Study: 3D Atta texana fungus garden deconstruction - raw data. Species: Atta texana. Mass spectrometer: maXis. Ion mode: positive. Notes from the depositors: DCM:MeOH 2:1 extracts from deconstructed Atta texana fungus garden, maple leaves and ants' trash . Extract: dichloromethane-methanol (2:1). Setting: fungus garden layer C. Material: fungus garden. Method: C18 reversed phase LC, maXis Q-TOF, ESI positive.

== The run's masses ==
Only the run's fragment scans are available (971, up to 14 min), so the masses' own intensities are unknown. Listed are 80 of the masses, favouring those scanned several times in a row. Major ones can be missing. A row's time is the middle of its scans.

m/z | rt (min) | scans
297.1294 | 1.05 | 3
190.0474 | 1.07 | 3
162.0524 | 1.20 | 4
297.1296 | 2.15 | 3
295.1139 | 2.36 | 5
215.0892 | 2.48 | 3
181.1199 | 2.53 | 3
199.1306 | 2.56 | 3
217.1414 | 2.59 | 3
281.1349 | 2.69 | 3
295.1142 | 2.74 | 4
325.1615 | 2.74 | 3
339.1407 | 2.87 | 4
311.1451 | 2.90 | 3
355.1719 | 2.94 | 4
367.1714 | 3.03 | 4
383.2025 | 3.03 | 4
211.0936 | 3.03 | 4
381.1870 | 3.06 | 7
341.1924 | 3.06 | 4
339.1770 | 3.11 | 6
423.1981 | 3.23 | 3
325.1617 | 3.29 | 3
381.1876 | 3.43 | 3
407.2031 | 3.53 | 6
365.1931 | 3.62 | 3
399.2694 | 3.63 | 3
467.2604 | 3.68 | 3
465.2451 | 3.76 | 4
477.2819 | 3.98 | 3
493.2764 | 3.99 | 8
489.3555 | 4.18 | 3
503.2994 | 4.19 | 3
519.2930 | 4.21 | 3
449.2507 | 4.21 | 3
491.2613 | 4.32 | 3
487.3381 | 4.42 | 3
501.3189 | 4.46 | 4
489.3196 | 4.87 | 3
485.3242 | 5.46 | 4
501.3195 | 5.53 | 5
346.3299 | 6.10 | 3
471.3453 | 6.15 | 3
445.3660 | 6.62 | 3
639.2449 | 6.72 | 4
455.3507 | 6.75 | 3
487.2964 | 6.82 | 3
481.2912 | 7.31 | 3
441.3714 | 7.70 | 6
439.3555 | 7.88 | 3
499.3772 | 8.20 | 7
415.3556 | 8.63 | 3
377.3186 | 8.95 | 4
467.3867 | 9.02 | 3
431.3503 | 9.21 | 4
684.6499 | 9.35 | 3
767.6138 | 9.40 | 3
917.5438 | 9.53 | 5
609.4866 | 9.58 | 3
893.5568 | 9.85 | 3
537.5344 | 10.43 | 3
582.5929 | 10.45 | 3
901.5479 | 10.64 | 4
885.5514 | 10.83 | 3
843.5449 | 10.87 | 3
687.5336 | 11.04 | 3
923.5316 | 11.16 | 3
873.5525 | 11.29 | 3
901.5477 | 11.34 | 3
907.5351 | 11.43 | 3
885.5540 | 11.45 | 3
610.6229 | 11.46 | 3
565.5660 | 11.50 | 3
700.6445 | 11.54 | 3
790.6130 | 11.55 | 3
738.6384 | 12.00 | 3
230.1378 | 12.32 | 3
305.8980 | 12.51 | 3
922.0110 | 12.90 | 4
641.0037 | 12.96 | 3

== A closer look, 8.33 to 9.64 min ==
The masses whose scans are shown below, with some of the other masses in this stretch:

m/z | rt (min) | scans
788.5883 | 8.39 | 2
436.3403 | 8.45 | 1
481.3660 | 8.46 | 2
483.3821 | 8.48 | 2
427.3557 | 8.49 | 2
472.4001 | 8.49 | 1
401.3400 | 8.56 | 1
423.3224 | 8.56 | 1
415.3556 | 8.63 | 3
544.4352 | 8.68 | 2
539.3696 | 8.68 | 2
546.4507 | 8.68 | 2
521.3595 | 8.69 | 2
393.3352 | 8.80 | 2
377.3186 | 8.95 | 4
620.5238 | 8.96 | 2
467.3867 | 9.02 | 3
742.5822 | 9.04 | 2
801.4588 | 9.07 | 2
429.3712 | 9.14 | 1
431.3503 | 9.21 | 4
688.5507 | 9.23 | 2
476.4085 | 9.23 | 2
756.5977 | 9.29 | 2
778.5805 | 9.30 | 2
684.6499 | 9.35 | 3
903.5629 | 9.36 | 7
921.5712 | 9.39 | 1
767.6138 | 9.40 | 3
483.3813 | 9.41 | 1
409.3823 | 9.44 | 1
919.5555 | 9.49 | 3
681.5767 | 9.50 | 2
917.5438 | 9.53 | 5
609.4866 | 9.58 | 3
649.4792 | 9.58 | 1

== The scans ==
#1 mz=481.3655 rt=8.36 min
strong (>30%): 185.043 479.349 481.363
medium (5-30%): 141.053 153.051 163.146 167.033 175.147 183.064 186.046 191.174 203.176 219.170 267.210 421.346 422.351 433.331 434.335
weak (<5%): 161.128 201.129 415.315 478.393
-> Ion formula C30H50NaO3+; adduct and structure open. Another ion of the same compound would help confirm this.

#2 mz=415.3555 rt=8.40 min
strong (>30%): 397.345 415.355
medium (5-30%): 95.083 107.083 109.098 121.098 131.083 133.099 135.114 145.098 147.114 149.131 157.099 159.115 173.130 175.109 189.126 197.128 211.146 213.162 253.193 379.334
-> Ion formula probably C28H47O2+. A better scan would help confirm this.

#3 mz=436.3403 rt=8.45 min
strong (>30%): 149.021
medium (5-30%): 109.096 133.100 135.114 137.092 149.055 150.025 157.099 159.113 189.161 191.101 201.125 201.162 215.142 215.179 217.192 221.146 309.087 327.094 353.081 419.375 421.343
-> Ion formula probably C26H46NO4+. Much of the strong signal is not assigned to this ion.

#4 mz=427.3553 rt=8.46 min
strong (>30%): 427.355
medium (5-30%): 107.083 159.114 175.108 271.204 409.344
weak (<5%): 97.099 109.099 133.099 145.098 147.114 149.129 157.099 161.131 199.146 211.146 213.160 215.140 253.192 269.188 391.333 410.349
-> Ion formula C29H47O2+; adduct and structure open. A better scan would help confirm this.

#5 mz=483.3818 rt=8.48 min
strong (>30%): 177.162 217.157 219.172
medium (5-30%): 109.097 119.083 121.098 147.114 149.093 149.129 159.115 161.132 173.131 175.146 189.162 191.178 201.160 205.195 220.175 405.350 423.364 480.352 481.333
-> Ion formula C32H51O3+; adduct and structure open. A better scan would help confirm this.

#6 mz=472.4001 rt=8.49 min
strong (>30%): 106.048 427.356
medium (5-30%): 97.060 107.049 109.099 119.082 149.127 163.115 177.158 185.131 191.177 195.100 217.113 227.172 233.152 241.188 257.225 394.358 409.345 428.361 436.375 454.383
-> Ion formula probably C27H54NO5+. Much of the strong signal is not assigned to this ion.

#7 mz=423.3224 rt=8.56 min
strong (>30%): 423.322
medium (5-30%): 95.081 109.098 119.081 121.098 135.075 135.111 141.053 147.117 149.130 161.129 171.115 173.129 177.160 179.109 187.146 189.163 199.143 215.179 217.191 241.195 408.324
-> Ion formula C27H44NaO2+; adduct and structure open. Another ion of the same compound would help confirm this.

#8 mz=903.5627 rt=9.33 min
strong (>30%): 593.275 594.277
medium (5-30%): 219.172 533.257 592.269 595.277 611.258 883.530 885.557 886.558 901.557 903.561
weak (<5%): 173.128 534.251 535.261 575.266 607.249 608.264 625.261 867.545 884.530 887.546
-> Ion formula probably C55H75N4O7+.
Peak formulas, by exact mass: 533.257: C35H35NO4+•; 592.269: C37H38NO6+; 593.275: C35H37N4O5+

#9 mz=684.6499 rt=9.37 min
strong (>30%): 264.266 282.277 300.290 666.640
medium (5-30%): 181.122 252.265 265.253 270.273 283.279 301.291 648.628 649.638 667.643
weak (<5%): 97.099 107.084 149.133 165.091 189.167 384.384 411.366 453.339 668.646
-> Ion formula C42H86NO5+; adduct and structure open. A better scan would help confirm this.

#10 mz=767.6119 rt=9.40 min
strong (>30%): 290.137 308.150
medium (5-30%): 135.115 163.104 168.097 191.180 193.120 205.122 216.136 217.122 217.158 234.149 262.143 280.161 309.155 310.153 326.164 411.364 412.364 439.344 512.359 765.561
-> No confident match or formula.

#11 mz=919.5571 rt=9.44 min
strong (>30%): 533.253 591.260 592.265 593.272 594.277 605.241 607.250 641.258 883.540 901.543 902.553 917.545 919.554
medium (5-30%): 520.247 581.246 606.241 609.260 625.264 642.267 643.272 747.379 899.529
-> Ion formula probably C55H75N4O8+.
Peak formulas, by exact mass: 520.247: C34H34NO4+; 591.260: C35H35N4O5+; 592.265: C32H38N3O8+; 593.272: C32H39N3O8+•; 605.241: C35H33N4O6+; 609.260: C36H37N2O7+; 625.264: C35H37N4O7+; 641.258: C35H37N4O8+; 642.267: C35H38N4O8+•; 643.272: C35H39N4O8+; 747.379: C46H53NO8+•; 883.540: C55H71N4O6+ loss of 2 H2O; 901.543: C55H73N4O7+ loss of H2O; 902.553: C55H74N4O7+•; 919.554: C55H75N4O8+ precursor

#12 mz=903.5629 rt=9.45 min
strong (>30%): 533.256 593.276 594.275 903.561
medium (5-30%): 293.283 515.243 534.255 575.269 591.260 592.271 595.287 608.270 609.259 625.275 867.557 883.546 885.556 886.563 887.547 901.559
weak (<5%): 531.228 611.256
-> Ion formula probably C55H75N4O7+.
Peak formulas, by exact mass: 293.283: C20H37O+; 531.228: C34H31N2O4+; 575.269: C37H37NO5+•; 591.260: C35H35N4O5+; 592.271: C37H38NO6+; 593.276: C35H37N4O5+; 594.275: C36H38N2O6+•; 609.259: C36H37N2O7+; 625.275: C36H39N3O7+•; 885.556: C55H73N4O6+ loss of H2O; 886.563: C55H74N4O6+•

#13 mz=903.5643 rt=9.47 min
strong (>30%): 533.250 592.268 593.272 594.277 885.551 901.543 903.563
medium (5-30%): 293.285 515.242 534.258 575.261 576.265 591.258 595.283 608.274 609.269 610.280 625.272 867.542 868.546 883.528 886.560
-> Likely formula C55H74N4O7 ([M+H]+, ion C55H75N4O7+).
Peak formulas, by exact mass: 293.285: C20H37O+; 533.250: C30H35N3O6+•; 534.258: C30H36N3O6+; 575.261: C32H37N3O7+•; 591.258: C35H35N4O5+; 592.268: C37H38NO6+; 608.274: C36H38N3O6+; 609.269: C35H37N4O6+; 610.280: C37H40NO7+; 867.542: C55H71N4O5+ loss of 2 H2O; 885.551: C55H73N4O6+ loss of H2O; 886.560: C55H74N4O6+•; 903.563: C55H75N4O7+ precursor

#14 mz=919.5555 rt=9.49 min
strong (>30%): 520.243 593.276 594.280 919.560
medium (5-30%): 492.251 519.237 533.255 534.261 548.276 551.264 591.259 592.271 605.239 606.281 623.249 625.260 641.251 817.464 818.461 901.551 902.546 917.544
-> Likely formula C55H74N4O8 ([M+H]+, ion C55H75N4O8+). A better scan would help confirm this.
Peak formulas, by exact mass: 520.243: C29H34N3O6+; 548.276: C31H38N3O6+; 591.259: C35H35N4O5+; 592.271: C37H38NO6+; 593.276: C35H37N4O5+; 605.239: C35H33N4O6+; 606.281: C33H40N3O8+; 623.249: C35H35N4O7+; 818.461: C51H64NO8+ loss of C4H11N3; 901.551: C55H73N4O7+ loss of H2O; 919.560: C55H75N4O8+ precursor

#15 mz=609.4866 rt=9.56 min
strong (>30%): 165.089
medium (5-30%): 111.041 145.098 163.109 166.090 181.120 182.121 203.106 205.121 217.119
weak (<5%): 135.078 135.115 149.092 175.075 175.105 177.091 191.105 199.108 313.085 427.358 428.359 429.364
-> Ion formula probably C40H65O4+. A better scan would help confirm this. Much of the strong signal is not assigned to this ion.

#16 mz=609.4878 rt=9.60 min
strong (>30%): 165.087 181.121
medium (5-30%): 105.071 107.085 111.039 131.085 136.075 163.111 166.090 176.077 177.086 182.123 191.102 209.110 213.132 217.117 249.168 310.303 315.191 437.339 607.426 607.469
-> Ion formula probably C40H65O4+. A better scan would help confirm this. Much of the strong signal is not assigned to this ion.

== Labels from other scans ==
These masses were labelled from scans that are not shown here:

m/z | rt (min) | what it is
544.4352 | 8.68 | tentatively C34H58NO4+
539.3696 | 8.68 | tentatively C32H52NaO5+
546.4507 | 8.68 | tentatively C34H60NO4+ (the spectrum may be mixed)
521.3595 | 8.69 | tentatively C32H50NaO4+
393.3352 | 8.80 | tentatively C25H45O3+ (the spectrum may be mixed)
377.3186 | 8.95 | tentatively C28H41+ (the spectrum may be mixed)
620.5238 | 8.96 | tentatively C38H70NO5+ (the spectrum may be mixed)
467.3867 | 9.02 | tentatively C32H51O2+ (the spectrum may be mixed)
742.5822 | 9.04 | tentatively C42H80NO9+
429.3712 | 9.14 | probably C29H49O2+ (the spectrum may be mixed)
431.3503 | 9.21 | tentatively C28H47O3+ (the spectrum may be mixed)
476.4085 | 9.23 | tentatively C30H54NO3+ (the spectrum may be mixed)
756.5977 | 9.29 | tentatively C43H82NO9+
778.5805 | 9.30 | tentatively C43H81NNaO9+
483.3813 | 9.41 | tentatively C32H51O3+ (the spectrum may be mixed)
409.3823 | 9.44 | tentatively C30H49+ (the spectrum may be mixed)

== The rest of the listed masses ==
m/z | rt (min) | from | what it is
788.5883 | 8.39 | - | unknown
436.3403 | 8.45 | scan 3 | tentatively C26H46NO4+ (the spectrum may be mixed)
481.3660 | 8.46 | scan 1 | probably C30H50NaO3+
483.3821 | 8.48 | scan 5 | probably C32H51O3+
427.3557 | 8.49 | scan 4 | probably C29H47O2+
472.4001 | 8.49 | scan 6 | tentatively C27H54NO5+ (the spectrum may be mixed)
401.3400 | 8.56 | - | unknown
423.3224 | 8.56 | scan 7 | probably C27H44NaO2+
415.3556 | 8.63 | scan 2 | tentatively C28H47O2+
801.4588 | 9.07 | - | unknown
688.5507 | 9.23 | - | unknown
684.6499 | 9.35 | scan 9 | probably C42H86NO5+
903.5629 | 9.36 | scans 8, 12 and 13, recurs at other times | probably C55H74N4O7 [M+H]+ (perhaps background, or a peak's tail)
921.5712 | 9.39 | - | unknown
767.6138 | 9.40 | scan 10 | unknown
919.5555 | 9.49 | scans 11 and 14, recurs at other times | probably C55H74N4O8 [M+H]+ (perhaps background, or a peak's tail)
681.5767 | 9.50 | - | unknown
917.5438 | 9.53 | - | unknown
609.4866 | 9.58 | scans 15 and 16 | tentatively C40H65O4+ (the spectrum may be mixed)
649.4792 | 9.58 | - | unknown